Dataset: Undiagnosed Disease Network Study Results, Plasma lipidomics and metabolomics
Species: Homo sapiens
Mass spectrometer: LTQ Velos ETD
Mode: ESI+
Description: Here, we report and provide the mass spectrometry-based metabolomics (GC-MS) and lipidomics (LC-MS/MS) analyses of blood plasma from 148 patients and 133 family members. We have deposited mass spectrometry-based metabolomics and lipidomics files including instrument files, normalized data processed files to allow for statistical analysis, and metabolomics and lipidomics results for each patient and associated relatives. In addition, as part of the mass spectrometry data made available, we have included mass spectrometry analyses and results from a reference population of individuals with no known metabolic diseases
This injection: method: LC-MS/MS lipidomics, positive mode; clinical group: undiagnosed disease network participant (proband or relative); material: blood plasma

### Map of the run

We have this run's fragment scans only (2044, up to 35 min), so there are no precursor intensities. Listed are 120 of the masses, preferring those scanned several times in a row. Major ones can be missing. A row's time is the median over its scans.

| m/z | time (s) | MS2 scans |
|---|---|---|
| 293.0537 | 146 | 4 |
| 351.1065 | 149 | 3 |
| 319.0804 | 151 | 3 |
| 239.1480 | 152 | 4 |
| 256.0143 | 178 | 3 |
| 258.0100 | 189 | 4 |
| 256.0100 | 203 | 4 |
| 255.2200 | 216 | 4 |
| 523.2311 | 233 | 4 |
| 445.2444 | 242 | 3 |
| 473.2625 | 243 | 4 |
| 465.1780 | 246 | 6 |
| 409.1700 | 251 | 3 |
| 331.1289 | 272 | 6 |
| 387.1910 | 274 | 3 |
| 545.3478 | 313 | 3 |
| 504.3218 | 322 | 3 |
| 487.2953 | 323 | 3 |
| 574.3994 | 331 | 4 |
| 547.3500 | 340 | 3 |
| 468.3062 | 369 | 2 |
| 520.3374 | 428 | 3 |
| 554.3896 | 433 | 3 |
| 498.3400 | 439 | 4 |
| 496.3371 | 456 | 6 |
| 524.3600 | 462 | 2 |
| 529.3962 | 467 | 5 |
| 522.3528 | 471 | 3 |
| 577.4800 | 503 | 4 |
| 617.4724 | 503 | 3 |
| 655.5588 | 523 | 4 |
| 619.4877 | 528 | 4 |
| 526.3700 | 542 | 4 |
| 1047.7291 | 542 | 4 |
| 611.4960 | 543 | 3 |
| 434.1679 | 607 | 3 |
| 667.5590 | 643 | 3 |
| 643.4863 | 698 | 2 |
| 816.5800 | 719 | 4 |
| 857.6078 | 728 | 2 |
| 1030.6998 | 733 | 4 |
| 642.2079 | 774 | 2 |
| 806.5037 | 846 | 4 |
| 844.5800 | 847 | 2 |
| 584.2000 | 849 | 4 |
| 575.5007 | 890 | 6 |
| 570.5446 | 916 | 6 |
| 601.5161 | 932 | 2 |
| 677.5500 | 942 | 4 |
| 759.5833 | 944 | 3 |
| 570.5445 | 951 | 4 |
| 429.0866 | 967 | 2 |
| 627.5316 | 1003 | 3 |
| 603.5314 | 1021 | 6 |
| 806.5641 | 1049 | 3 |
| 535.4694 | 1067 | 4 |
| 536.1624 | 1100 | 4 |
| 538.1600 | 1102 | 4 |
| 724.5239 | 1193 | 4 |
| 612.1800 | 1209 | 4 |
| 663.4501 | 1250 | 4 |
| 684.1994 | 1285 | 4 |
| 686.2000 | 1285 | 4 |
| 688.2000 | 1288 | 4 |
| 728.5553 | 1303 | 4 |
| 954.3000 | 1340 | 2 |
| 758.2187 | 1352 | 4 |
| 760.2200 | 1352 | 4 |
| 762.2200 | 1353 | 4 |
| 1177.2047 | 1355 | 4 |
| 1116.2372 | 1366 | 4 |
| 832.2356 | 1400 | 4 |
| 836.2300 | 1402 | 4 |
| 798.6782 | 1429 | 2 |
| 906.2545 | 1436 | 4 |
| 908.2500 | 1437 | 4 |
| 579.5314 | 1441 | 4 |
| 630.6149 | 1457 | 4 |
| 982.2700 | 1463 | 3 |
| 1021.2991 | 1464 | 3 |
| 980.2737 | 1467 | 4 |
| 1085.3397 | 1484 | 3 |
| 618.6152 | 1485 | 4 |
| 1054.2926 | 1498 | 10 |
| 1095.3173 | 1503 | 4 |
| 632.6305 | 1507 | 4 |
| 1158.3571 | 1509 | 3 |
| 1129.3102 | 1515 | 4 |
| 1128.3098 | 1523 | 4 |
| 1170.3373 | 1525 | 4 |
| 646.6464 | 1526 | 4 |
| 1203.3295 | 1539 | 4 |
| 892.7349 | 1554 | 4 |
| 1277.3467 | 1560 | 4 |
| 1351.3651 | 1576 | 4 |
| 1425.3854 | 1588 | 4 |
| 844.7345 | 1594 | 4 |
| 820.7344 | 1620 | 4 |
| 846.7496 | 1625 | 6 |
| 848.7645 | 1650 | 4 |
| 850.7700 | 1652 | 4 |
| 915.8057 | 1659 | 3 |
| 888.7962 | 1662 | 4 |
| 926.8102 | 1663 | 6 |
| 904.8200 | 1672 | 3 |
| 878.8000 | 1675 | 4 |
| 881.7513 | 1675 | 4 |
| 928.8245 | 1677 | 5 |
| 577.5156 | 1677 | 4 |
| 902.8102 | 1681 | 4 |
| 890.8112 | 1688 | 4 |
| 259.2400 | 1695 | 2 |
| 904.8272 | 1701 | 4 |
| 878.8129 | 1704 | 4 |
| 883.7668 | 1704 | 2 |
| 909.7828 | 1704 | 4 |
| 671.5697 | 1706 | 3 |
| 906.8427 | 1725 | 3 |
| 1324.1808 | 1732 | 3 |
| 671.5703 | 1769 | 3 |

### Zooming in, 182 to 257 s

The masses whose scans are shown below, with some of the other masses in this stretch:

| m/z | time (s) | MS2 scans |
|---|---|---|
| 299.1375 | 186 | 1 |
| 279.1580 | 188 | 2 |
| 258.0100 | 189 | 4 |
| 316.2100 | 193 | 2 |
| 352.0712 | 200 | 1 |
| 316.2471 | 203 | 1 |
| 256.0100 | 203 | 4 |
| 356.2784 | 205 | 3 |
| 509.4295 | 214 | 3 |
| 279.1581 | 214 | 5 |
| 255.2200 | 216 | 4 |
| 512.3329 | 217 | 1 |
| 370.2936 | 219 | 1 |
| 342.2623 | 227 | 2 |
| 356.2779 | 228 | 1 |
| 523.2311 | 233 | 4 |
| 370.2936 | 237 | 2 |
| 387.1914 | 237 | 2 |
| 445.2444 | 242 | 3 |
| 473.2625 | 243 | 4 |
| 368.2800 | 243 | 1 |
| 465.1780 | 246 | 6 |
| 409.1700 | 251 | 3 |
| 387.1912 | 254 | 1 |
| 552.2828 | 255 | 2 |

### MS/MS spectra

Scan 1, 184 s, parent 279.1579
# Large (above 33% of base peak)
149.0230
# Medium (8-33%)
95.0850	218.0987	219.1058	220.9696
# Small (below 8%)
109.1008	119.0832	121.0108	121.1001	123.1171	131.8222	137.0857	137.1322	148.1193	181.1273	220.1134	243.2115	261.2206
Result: Peaks explained: 149.0230 C8H5O3+, 95.0850 C7H11+. Tentatively Dibutyl phthalate, CCCCOC(=O)c1ccccc1C(=O)OCCCC or a related isomer (C16H22O4, [M+H]+). Likely class: Benzene and substituted derivatives.
Ranked candidates for C16H22O4 [M+H]+:
Dibutyl phthalate, CCCCOC(=O)c1ccccc1C(=O)OCCCC, p=0.09
Diisobutyl phthalate, CC(C)COC(=O)c1ccccc1C(=O)OCC(C)C, p=0.04
Octyl hydrogen phthalate, CCCCCCCCOC(=O)c1ccccc1C(=O)O, p=0.03
not listed, p=0.84

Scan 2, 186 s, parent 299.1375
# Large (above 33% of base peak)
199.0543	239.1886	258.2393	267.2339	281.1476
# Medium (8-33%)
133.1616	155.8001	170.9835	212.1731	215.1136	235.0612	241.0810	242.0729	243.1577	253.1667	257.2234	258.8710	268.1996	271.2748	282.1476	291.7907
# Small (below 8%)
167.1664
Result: Tentative composition C17H19N2O3+. This scan alone may not settle the call. Much of the strong signal is not assigned to this ion.

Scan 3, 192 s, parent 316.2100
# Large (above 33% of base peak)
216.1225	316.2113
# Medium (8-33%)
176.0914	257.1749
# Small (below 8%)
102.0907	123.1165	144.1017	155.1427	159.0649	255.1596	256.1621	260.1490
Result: Assigned product ions: 216.1225 C10H18NO4+, 176.0914 C7H14NO4+. Likely formula C16H29NO5 ([M+H]+, ion C16H30NO5+).
Ranked candidates for C16H29NO5 [M+H]+:
COC(=O)CCC(=O)OCCN1C(C)(C)CC(O)CC1(C)C, p=0.37
C=C(CC(=O)OC)OOCCN1C(C)(C)CC(O)CC1(C)C, p=0.17
not listed, p=0.46

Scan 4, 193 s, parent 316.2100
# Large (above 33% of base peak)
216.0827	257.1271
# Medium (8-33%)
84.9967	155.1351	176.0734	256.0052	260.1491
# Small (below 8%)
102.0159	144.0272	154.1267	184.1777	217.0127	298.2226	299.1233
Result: Tentative composition C16H30NO5+. This scan alone may not settle the call. Much of the strong signal is not assigned to this ion.

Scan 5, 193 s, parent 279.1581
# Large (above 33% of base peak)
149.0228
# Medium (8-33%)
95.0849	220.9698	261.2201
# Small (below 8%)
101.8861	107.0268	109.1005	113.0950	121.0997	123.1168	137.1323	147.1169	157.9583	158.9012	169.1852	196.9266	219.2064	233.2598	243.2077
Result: Assigned ions: 149.0228 C8H5O3+, 95.0849 C7H11+. Likely formula C16H22O4 ([M+H]+, ion C16H23O4+). Likely class: Benzene and substituted derivatives.

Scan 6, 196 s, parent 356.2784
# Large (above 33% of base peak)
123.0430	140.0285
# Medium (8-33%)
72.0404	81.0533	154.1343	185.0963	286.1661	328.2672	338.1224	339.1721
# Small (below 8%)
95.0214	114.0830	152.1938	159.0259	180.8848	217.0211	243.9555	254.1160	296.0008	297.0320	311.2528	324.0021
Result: Tentative composition C20H38NO4+.

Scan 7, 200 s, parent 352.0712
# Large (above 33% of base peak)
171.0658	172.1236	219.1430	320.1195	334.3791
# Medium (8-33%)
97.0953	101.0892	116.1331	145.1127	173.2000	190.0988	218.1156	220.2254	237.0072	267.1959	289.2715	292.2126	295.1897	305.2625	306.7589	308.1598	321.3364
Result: Fragments with one fitting formula: 171.0658 C9H7N4+. Formula: undetermined. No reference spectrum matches.

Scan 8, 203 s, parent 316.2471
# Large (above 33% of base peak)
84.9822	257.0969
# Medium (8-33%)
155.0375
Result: Tentative composition C17H34NO4+. This scan alone may not settle the call. Much of the strong signal is not assigned to this ion.

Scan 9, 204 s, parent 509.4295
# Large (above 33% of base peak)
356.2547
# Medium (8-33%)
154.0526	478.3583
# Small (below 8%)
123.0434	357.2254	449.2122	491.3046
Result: Tentative composition C30H57N2O4+. This scan alone may not settle the call.

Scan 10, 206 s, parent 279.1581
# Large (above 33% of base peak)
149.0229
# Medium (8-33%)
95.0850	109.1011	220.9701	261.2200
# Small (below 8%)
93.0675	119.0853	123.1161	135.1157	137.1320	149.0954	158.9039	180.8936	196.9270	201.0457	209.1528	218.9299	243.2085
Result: Likely formula C16H22O4 ([M+H]+, ion C16H23O4+). Likely class: Benzene and substituted derivatives.

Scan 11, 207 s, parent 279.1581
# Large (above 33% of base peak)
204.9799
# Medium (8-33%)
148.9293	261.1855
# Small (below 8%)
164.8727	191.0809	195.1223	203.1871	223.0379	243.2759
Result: Tentative composition C16H23O4+. This scan alone may not settle the call. Much of the strong signal is not assigned to this ion.

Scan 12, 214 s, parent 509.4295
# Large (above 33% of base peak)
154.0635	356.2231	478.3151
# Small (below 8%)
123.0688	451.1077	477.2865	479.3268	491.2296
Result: Tentative composition C30H57N2O4+. This scan alone may not settle the call.

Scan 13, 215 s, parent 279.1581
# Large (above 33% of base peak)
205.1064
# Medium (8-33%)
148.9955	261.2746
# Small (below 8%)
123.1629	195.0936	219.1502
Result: Ion formula C16H23O4+; adduct and structure open. This scan alone may not settle the call. Much of the strong signal is not assigned to this ion.

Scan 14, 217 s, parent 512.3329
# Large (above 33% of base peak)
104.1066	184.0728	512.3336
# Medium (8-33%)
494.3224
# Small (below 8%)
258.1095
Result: Mass differences fit H2O to 494.3224. A weak lead: LPC 16:0;O, C24H50NO8P, [M+H]+.

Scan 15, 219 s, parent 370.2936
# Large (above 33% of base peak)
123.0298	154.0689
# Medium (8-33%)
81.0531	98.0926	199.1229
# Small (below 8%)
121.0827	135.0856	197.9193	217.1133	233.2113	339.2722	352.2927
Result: Tentative composition C21H40NO4+. This scan alone may not settle the call. Much of the strong signal is not assigned to this ion.

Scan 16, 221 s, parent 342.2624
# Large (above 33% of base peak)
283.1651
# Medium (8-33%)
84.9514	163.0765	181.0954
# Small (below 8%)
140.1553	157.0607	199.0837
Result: Tentative composition C19H36NO4+. This scan alone may not settle the call. Much of the strong signal is not assigned to this ion.

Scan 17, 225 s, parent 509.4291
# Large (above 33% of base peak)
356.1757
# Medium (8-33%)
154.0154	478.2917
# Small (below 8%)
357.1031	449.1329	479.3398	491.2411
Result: Tentative composition C30H57N2O4+. This scan alone may not settle the call.

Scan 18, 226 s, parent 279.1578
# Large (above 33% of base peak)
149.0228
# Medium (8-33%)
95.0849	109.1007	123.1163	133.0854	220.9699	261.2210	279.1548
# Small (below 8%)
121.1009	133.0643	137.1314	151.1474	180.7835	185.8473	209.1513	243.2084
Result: Peaks explained: 149.0228 C8H5O3+, 123.1163 C9H15+, 109.1007 C8H13+, 95.0849 C7H11+. Likely formula C16H22O4 ([M+H]+, ion C16H23O4+). Likely class: Benzene and substituted derivatives.

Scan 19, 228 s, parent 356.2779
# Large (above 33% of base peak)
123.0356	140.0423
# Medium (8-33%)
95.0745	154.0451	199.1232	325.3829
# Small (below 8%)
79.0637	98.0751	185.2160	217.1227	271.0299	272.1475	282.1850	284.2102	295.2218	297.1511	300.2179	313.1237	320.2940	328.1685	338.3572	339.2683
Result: Tentative composition C20H38NO4+. This scan alone may not settle the call. Much of the strong signal is not assigned to this ion.

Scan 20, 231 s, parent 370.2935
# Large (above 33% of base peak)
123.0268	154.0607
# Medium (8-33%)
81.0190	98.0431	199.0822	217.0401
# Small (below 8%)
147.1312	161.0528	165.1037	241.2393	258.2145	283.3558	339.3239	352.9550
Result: Tentative composition C21H40NO4+. This scan alone may not settle the call.

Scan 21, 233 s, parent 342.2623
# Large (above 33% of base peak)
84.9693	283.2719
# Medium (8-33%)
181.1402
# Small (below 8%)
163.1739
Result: Tentative composition C19H36NO4+. This scan alone may not settle the call. Much of the strong signal is not assigned to this ion.

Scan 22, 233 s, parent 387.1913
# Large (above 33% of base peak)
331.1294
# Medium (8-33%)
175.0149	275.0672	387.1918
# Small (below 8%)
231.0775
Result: Mass differences fit C4H8 to 331.1294. Candidate ion formulas, none certain: C19H32O6P+, score 0.50. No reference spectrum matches.

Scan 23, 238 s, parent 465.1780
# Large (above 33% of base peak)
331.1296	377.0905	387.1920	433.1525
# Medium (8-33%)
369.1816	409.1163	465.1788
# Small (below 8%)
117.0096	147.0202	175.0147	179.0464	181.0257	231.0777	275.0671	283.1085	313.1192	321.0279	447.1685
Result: Mass differences fit CH4O to 433.1525, C4H8 to 409.1163. Candidate ion formulas, none certain: C20H35O8P2+, score 0.61. If right, neutral C20H34O8P2, [M+H]+. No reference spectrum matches.

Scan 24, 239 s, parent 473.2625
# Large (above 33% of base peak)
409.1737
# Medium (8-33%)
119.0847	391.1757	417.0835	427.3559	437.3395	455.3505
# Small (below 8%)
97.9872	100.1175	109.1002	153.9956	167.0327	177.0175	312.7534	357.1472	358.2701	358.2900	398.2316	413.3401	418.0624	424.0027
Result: Fragments with one fitting formula: 119.0847 C9H11+, 109.1002 C8H13+. Formula: undetermined. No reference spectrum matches.

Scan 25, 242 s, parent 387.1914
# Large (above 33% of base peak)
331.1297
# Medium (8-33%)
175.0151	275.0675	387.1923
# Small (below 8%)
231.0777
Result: Mass differences fit C4H8 to 331.1297. Candidate ion formulas, none certain: C19H32O6P+, score 0.45. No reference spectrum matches.

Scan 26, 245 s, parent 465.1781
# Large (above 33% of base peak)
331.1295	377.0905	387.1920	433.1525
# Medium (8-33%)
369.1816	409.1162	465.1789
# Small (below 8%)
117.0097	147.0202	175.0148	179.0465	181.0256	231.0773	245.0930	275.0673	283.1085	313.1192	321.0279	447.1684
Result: Mass differences fit CH4O to 433.1525, C4H8 to 409.1162. Candidate ion formulas, none certain: C20H35O8P2+, score 0.59. If right, neutral C20H34O8P2, [M+H]+. Under C20H35O8P2+: assigned product ions: 433.1525 C19H31O7P2+, 377.0905 C15H23O7P2+. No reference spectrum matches.

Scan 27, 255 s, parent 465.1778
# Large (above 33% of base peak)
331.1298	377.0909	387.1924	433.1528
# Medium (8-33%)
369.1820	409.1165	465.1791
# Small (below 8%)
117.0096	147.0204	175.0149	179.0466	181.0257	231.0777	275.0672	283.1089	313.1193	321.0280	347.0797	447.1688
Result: Mass differences fit CH4O to 433.1528, C4H8 to 409.1165. Candidate ion formulas, none certain: C20H35O8P2+, score 0.67. If right, neutral C20H34O8P2, [M+H]+. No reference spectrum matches.

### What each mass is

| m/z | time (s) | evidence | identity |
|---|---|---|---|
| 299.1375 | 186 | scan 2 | tentatively C17H19N2O3+ (the spectrum may be mixed) |
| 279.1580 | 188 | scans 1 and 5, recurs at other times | tentatively Dibutyl phthalate or an isomer, C16H22O4 [M+H]+, usually a lab contaminant (perhaps background, or a peak's tail) |
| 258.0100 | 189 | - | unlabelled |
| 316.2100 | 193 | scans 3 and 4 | probably C16H29NO5 [M+H]+ |
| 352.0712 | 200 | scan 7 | unlabelled |
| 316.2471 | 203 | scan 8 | tentatively C17H34NO4+ (the spectrum may be mixed) |
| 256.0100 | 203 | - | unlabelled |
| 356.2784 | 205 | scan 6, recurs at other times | tentatively C20H38NO4+ (perhaps background, or a peak's tail) |
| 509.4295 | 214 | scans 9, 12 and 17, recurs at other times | tentatively C30H57N2O4+ (perhaps background, or a peak's tail) |
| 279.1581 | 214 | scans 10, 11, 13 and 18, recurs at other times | probably C16H22O4 [M+H]+ (perhaps background, or a peak's tail) |
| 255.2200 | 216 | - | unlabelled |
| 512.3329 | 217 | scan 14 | tentatively LPC 16:0;O, C24H50NO8P [M+H]+ |
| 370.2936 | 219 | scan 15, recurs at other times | tentatively C21H40NO4+ (the spectrum may be mixed) (perhaps background, or a peak's tail) |
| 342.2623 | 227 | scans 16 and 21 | tentatively C19H36NO4+ (the spectrum may be mixed) |
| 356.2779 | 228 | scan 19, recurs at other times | tentatively C20H38NO4+ (the spectrum may be mixed) (perhaps background, or a peak's tail) |
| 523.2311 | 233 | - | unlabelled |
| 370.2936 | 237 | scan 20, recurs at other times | tentatively C21H40NO4+ (perhaps background, or a peak's tail) |
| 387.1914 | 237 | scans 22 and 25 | unlabelled |
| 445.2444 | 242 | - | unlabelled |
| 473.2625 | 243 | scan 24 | unlabelled |
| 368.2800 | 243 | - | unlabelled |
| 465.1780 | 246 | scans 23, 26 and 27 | unlabelled |
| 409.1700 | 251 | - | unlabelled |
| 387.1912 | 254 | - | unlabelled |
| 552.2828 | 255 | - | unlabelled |